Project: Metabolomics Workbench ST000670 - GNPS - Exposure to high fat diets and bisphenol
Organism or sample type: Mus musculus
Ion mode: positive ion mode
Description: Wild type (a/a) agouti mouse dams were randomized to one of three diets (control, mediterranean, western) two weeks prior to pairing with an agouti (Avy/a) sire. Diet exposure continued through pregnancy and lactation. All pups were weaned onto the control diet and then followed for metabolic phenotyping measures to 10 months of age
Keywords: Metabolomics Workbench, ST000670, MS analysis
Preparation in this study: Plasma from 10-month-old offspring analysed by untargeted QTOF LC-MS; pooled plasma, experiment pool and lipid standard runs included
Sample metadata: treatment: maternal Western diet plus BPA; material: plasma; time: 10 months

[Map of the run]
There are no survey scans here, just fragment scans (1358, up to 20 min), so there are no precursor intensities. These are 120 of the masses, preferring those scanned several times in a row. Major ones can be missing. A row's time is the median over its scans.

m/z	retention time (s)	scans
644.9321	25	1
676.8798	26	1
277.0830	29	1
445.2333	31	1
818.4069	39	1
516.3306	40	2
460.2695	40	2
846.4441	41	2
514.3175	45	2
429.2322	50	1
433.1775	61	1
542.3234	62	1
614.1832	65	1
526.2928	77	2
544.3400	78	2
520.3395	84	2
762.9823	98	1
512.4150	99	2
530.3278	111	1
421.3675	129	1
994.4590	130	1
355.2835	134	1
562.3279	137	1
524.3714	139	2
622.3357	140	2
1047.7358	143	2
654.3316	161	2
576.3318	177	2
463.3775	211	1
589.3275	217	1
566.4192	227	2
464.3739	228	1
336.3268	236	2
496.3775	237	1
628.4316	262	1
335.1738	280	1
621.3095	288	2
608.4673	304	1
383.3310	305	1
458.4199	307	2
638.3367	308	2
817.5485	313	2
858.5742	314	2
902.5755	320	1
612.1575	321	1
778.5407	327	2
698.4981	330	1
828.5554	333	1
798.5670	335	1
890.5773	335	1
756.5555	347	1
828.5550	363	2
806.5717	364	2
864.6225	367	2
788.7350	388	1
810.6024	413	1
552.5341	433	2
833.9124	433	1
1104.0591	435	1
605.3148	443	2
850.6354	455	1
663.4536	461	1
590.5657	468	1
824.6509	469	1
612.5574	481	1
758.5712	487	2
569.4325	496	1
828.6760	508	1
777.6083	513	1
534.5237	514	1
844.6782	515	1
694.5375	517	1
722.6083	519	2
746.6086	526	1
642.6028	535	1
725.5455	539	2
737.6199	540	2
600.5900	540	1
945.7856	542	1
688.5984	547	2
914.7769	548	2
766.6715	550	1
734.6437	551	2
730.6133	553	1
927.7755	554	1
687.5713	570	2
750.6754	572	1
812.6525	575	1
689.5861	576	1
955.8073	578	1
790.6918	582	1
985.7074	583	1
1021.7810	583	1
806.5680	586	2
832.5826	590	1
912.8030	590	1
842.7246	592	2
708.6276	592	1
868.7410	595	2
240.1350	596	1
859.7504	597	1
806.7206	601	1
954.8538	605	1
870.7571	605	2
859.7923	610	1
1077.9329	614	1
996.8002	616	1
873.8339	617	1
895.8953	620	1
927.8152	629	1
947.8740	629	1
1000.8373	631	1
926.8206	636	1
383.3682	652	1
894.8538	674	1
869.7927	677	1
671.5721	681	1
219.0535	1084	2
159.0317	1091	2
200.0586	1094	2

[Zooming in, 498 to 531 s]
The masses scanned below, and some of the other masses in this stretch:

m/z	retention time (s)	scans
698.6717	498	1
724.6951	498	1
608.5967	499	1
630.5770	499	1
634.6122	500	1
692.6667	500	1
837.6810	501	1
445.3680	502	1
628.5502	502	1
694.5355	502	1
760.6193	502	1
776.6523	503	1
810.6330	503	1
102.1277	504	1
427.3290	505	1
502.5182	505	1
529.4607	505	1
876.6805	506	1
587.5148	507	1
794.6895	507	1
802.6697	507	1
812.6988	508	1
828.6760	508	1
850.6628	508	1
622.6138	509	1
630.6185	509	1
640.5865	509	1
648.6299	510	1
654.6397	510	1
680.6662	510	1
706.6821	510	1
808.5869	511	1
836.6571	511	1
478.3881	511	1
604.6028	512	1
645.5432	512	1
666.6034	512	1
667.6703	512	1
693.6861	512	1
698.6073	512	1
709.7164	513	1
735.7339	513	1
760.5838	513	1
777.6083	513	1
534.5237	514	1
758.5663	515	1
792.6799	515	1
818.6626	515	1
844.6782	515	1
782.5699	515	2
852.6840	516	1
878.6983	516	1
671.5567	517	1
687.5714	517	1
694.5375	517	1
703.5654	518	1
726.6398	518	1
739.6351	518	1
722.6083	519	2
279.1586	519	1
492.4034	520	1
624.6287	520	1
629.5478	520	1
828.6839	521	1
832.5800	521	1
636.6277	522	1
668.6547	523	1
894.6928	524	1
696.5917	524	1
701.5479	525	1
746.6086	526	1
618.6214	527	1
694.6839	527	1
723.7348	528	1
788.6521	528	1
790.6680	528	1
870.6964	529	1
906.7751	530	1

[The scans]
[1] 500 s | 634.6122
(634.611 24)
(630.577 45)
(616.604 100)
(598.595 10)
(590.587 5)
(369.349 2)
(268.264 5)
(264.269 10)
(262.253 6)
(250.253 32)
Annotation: Ion C41H80NO3+, likely [M+H]+ of C41H79NO3; structure open.
Assigned peaks:
- 250.253 = C17H32N+
- 262.253 = C18H32N+
- 264.269 = C18H34N+
- 268.264 = C17H34NO+
- 590.587 = C39H76NO2+
- 598.595 = C41H76NO+
- 616.604 = C41H78NO2+
- 634.611 = precursor

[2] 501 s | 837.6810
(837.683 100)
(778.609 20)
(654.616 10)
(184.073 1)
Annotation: Likely the lipid SM 42:1;O2 (C47H95N2O6P, [M+Na]+).
Assigned peaks:
- 778.609 = C44H86NNaO6P+
- 837.683 = precursor

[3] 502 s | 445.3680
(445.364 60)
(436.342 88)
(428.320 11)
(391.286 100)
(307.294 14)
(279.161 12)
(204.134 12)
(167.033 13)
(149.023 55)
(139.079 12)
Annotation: Ion formula probably C29H49O3+. This spectrum alone may not be enough to confirm it. Much of the strong signal is not assigned to this ion.

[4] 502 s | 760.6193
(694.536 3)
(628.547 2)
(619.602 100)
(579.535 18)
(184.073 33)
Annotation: Ion formula probably C43H87NO7P+. A better scan would help confirm this.
Assigned peaks:
- 184.073 = C5H15NO4P+
- 579.535 = C37H71O4+
- 619.602 = C41H79O3+

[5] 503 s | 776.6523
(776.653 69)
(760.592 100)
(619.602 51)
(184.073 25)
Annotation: Ion formula probably C44H91NO7P+. A better scan would help confirm this.

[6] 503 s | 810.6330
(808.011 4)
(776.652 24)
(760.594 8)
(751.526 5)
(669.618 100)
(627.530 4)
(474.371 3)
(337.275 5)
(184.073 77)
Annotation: Ion formula probably C47H89NO7P+. A better scan would help confirm this.
Assigned peaks:
- 184.073 = C5H15NO4P+
- 337.275 = C21H37O3+
- 627.530 = C41H71O4+
- 669.618 = C45H81O3+

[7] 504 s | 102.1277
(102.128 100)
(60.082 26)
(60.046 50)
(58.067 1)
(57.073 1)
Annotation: Ion formula probably C6H16N+.

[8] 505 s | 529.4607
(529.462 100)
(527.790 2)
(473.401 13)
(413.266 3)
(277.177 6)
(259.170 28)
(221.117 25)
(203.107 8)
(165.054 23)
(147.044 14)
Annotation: Tentatively CCCCCCCCCCCCCCCCCCOC(=O)C=Cc1cc(C(C)(C)C)c(O)c(C(C)(C)C)c1 or a related isomer (C35H60O3, [M+H]+).
Assigned peaks:
- 147.044 = C9H7O2+
- 165.054 = C9H9O3+
- 203.107 = C13H15O2+
- 221.117 = C13H17O3+
- 259.170 = C17H23O2+
- 473.401 = C31H53O3+
- 529.462 = precursor

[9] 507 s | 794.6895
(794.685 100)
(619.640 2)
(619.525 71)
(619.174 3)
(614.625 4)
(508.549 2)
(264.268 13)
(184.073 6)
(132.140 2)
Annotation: Likely the lipid HexCer 42:1;O2 (C48H93NO8, [M+H-H2O]+).
Assigned peaks:
- 264.268 = C18H34N+
- 614.625 = C42H80NO+
- 619.525 = C39H71O5+
- 794.685 = precursor

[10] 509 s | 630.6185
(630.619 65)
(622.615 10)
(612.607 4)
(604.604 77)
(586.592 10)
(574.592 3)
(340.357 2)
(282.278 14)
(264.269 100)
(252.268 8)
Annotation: Ion formula C42H80NO2+; adduct and structure open. A better scan would help confirm this.
Assigned peaks:
- 252.268 = C17H34N+
- 264.269 = C18H34N+
- 282.278 = C18H36NO+
- 586.592 = C40H76NO+
- 604.604 = C40H78NO2+
- 612.607 = C42H78NO+
- 630.619 = precursor

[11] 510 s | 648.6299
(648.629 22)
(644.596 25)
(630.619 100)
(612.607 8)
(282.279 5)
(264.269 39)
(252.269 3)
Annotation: Level 3: Cer 18:1;O2/24:1 | C42H81NO3 | [M+H]+. Double-bond positions are not determined.
Assigned peaks:
- 264.269 = C18H34N+
- 282.279 = C18H36NO+
- 612.607 = C42H78NO+
- 630.619 = C42H80NO2+
- 648.629 = precursor

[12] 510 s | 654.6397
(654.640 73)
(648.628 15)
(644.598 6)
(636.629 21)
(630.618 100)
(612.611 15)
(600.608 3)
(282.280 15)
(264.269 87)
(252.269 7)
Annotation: Ion formula probably C41H84NO4+.
Assigned peaks:
- 252.269 = C17H34N+
- 264.269 = C18H34N+
- 282.280 = C18H36NO+
- 636.629 = C41H82NO3+
- 654.640 = precursor

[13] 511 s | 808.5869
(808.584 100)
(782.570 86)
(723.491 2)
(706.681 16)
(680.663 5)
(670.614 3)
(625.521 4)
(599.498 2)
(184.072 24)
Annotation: Ion formula C44H84NNaO8P+; adduct and structure open.

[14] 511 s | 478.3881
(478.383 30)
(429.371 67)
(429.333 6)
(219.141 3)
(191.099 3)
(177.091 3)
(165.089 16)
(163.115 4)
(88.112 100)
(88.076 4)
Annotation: Ion formula probably C29H52NO4+.
Assigned peaks:
- 88.112 = C5H14N+

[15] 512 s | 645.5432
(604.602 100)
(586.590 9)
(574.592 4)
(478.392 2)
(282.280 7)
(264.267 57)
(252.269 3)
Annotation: Ion formula C39H74NaO5+; adduct and structure open. This ion alone may not settle the call.

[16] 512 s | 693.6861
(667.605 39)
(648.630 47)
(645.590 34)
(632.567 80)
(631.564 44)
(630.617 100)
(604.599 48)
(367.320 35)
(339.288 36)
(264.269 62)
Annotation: Ion formula probably C44H89N2O3+. A better scan would help confirm this.
Assigned peaks:
- 264.269 = C18H34N+
- 339.288 = C21H39O3+
- 367.320 = C23H43O3+
- 604.599 = C40H78NO2+
- 630.617 = C42H80NO2+
- 648.630 = C42H82NO3+

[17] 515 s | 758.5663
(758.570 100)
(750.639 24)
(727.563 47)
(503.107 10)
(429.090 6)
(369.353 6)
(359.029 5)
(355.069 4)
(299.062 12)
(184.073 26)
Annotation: Ion formula probably C42H81NO8P+.

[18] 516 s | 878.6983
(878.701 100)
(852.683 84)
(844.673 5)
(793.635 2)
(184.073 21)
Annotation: Ion formula probably C52H97NO7P+. A better scan would help confirm this.
Assigned peaks:
- 184.073 = C5H15NO4P+
- 852.683 = C50H95NO7P+
- 878.701 = precursor

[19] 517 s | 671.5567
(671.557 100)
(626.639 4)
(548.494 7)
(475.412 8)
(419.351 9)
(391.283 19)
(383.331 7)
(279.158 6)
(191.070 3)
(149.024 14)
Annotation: Ion formula probably C41H76NaO5+.
Assigned peaks:
- 149.024 = C8H5O3+
- 191.070 = C11H11O3+
- 383.331 = C25H44NaO+
- 671.557 = precursor

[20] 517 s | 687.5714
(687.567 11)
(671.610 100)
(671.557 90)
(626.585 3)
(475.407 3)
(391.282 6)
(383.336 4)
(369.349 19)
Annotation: Ion formula probably C47H75O3+. A better scan would help confirm this. Much of the strong signal is not assigned to this ion.

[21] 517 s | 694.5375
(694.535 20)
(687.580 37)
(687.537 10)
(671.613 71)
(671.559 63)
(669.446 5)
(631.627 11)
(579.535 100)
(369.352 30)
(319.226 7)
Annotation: Ion formula C37H77NO8P+; adduct and structure open. Much of the strong signal is not assigned to this ion.

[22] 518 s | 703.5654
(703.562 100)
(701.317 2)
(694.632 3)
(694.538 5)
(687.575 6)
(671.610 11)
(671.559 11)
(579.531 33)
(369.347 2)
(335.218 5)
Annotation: Ion formula C45H76NaO4+; adduct and structure open. This ion alone may not settle the call.

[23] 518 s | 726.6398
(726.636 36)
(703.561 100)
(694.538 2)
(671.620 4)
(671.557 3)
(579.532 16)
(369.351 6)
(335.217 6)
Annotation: Ion formula probably C47H84NO4+. A better scan would help confirm this. Much of the strong signal is not assigned to this ion.

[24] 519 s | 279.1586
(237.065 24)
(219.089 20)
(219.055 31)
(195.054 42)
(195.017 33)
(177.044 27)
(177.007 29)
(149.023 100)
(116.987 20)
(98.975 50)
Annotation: Ion C16H23O4+, likely [M+H]+ of C16H22O4; structure open. Much of the strong signal is not assigned to this ion.

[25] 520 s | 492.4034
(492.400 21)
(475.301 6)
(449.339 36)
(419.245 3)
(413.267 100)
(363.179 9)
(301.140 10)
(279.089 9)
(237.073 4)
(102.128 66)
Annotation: Ion formula probably C30H54NO4+. A better scan would help confirm this. Much of the strong signal is not assigned to this ion.

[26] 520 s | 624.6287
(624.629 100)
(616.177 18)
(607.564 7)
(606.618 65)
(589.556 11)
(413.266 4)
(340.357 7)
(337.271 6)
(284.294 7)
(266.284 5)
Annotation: Ion C40H82NO3+, likely [M+H]+ of C40H81NO3; structure open.
Assigned peaks:
- 266.284 = C18H36N+
- 284.294 = C18H38NO+
- 340.357 = C22H46NO+
- 606.618 = C40H80NO2+
- 624.629 = precursor

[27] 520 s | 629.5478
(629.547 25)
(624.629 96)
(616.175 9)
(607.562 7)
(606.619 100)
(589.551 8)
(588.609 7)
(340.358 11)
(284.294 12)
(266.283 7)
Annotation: Likely inorganic or metal-containing ion.

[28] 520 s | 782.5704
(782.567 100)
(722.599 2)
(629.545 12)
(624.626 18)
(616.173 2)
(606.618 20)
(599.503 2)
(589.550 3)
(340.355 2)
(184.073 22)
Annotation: Likely the lipid PC 36:4 (C44H80NO8P, [M+H]+).

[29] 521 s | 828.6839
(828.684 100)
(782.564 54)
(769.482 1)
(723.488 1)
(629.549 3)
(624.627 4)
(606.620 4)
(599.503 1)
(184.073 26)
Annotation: Ion formula probably C48H95NO7P+.

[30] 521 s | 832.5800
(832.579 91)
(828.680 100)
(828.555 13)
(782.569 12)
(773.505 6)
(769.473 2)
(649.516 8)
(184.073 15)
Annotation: Ion formula probably C46H84NNaO8P+. A better scan would help confirm this.

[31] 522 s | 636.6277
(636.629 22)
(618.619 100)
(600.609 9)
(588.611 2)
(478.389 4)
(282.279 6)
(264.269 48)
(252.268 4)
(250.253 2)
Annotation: The fragments point to ceramide: Cer 18:1;O2/23:0, C41H81NO3, [M+H]+. Double-bond positions are not determined.
Assigned peaks:
- 264.269 = C18H34N+
- 282.279 = C18H36NO+
- 600.609 = C41H78NO+
- 618.619 = C41H80NO2+
- 636.629 = precursor

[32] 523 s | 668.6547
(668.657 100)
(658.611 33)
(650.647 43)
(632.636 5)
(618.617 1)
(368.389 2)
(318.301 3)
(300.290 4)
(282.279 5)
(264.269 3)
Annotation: A weak lead: Cer 42:0;O3, C42H85NO4, [M+H]+.
Assigned peaks:
- 264.269 = C18H34N+
- 282.279 = C18H36NO+
- 300.290 = C18H38NO2+
- 318.301 = C18H40NO3+
- 368.389 = C24H50NO+
- 632.636 = C42H82NO2+
- 650.647 = C42H84NO3+
- 668.657 = precursor

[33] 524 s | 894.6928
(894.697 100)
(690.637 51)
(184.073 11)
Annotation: A weak lead: PC 44:4, C52H96NO8P, [M+H]+. A better scan would help confirm this.
Assigned peaks:
- 184.073 = C5H15NO4P+
- 894.697 = precursor

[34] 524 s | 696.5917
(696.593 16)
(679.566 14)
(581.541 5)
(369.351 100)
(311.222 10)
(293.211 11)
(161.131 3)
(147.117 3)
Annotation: Ion C45H78NO4+, likely [M+NH4]+ of C45H74O4; structure open.
Assigned peaks:
- 293.211 = C18H29O3+
- 311.222 = C18H31O4+
- 369.351 = C27H45+
- 679.566 = C45H75O4+
- 696.593 = precursor

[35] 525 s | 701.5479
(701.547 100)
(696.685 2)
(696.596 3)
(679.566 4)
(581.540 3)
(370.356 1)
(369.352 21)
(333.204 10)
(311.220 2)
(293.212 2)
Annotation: Comes out with scan 34, and together they fit one molecule, C45H74O4, as [M+NH4]+ there and [M+Na]+ here. That would make the ion C45H74NaO4+.

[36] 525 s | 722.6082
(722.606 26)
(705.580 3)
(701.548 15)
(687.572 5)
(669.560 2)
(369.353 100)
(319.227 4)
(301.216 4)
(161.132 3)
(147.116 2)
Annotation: Lipid CE 20:4;O2 (C47H76O4, [M+NH4]+); chains and positions are not fixed.
Assigned peaks:
- 369.353 = C27H45+
- 687.572 = C47H75O3+
- 722.606 = precursor

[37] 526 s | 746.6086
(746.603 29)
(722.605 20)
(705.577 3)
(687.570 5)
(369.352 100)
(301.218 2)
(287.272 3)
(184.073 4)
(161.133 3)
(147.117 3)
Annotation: Likely the lipid CE 22:6;O2 (C49H76O4, [M+NH4]+).
Assigned peaks:
- 369.352 = C27H45+
- 687.570 = C47H75O3+
- 746.603 = precursor

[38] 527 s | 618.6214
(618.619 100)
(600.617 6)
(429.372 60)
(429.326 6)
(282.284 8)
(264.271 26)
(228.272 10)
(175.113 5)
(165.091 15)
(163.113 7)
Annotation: Cer 18:1;O2/23:0, C41H81NO3, [M+H-H2O]+; ceramide by its class-specific fragments. Double-bond positions are not determined.
Assigned peaks:
- 163.113 = C11H15O+
- 165.091 = C10H13O2+
- 175.113 = C12H15O+
- 264.271 = C18H34N+
- 618.619 = precursor

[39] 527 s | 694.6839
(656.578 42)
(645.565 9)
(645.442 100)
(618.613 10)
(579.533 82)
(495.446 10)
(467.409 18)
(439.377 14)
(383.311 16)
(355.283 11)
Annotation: Likely inorganic or metal-containing ion. A better scan would help confirm this.

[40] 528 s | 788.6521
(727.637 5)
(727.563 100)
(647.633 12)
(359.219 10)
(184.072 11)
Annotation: Ion formula probably C45H91NO7P+. Much of the strong signal is not assigned to this ion.

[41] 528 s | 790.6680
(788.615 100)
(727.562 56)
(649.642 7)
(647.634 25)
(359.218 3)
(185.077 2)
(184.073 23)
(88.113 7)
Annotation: Ion formula probably C45H93NO7P+. Much of the strong signal is not assigned to this ion.

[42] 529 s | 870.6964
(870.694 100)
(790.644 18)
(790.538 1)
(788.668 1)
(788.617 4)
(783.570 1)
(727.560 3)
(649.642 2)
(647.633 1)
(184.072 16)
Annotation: [M+H]+ of PC 42:2, C50H96NO8P (rule-based lipid annotation).
Assigned peaks:
- 184.072 = C5H15NO4P+
- 647.633 = C43H83O3+
- 727.560 = C42H80O7P+
- 788.617 = C44H87NO8P+
- 790.644 = C48H89NO5P+
- 870.694 = precursor

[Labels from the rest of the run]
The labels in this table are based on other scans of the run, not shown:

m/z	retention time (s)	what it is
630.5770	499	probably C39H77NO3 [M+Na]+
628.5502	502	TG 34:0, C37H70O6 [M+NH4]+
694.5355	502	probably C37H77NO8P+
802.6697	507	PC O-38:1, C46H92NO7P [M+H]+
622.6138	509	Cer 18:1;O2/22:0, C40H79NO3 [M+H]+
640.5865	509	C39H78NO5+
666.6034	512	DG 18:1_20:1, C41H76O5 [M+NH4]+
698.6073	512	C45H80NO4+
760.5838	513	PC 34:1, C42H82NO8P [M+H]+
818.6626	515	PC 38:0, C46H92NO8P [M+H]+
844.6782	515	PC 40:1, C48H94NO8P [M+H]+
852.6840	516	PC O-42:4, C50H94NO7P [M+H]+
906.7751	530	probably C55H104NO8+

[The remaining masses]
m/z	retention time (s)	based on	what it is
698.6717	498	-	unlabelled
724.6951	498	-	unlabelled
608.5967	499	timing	probably [M+H]+ of the molecule that gives 630.5770 (C39H77NO3)
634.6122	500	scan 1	probably C41H79NO3 [M+H]+
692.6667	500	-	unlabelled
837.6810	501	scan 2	likely SM 42:1;O2, C47H95N2O6P [M+Na]+
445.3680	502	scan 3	tentatively C29H49O3+ (the spectrum may be mixed)
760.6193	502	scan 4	tentatively C43H87NO7P+
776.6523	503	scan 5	tentatively C44H91NO7P+
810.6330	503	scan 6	tentatively C47H89NO7P+
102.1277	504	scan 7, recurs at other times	tentatively C6H16N+ (perhaps background, or a peak's tail)
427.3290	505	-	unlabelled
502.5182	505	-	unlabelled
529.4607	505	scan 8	tentatively CCCCCCCCCCCCCCCCCCOC(=O)C=Cc1cc(C(C)(C)C)c(O)c(C(C)(C)C)c1 or an isomer, C35H60O3 [M+H]+, usually a lab contaminant
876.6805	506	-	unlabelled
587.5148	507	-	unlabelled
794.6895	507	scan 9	likely HexCer 42:1;O2, C48H93NO8 [M+H-H2O]+
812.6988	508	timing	probably [M+H]+ of the molecule that gives 794.6895 (likely HexCer 42:1;O2)
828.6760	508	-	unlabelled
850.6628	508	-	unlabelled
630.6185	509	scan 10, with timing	probably [M+H-H2O]+ of the molecule that gives 648.6299 (Cer 18:1;O2/24:1)
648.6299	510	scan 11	Cer 18:1;O2/24:1, C42H81NO3 [M+H]+
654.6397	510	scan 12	tentatively C41H84NO4+
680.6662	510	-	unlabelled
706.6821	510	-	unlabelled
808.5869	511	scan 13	probably C44H84NNaO8P+
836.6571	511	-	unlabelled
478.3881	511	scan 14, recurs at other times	tentatively C29H52NO4+ (perhaps background, or a peak's tail)
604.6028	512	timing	probably [M+H-H2O]+ of the molecule that gives 622.6138 (Cer 18:1;O2/22:0)
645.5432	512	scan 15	probably C39H74NaO5+
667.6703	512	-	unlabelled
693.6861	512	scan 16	tentatively C44H89N2O3+
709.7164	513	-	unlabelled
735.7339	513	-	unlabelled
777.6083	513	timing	probably [M+NH4]+ of the molecule that gives 760.5838 (PC 34:1)
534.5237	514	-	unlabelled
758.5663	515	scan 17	tentatively C42H81NO8P+
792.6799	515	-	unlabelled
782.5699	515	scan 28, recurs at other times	likely PC 36:4, C44H80NO8P [M+H]+ (perhaps background, or a peak's tail)
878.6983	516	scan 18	tentatively C52H97NO7P+
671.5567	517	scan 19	tentatively C41H76NaO5+
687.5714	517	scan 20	tentatively C47H75O3+ (the spectrum may be mixed)
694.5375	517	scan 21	probably C37H77NO8P+ (the spectrum may be mixed)
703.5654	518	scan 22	probably C45H76NaO4+
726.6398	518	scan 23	tentatively C47H84NO4+ (the spectrum may be mixed)
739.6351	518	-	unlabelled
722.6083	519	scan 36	CE 20:4;O2, C47H76O4 [M+NH4]+
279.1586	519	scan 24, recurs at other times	probably C16H22O4 [M+H]+ (the spectrum may be mixed) (perhaps background, or a peak's tail)
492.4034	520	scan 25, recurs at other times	tentatively C30H54NO4+ (the spectrum may be mixed) (perhaps background, or a peak's tail)
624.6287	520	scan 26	probably C40H81NO3 [M+H]+
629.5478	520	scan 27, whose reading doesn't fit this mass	unlabelled
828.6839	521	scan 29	tentatively C48H95NO7P+
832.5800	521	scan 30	tentatively C46H84NNaO8P+
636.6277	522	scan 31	Cer 18:1;O2/23:0, C41H81NO3 [M+H]+
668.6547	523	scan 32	tentatively Cer 42:0;O3, C42H85NO4 [M+H]+
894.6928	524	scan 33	tentatively PC 44:4, C52H96NO8P [M+H]+
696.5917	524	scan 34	probably C45H74O4 [M+NH4]+
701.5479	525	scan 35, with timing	probably [M+Na]+ of the molecule that gives 696.5917 (C45H74O4)
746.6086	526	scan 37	likely CE 22:6;O2, C49H76O4 [M+NH4]+
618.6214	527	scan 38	Cer 18:1;O2/23:0, C41H81NO3 [M+H-H2O]+
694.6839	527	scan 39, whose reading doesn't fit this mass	unlabelled
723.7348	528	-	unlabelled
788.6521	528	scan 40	tentatively C45H91NO7P+ (the spectrum may be mixed)
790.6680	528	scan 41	tentatively C45H93NO7P+ (the spectrum may be mixed)
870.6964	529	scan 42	PC 42:2, C50H96NO8P [M+H]+

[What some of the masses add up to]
- At 499 s, 2 masses probably come from one molecule, C39H77NO3: 630.5770 [M+Na]+ and 608.5967 [M+H]+.
- At 507 s, 2 masses probably come from one molecule, likely HexCer 42:1;O2 (C48H93NO8): 794.6895 [M+H-H2O]+ and 812.6988 [M+H]+.
- At 509 s, 2 masses probably come from one molecule, Cer 18:1;O2/22:0 (C40H79NO3): 622.6138 [M+H]+ and 604.6028 [M+H-H2O]+.
- At 510 s, 2 masses probably come from one molecule, Cer 18:1;O2/24:1 (C42H81NO3): 648.6299 [M+H]+ and 630.6185 [M+H-H2O]+.
- At 513 s, 2 masses probably come from one molecule, PC 34:1 (C42H82NO8P): 760.5838 [M+H]+ and 777.6083 [M+NH4]+.
- At 524 s, 2 masses probably come from one molecule, C45H74O4: 696.5917 [M+NH4]+ and 701.5479 [M+Na]+.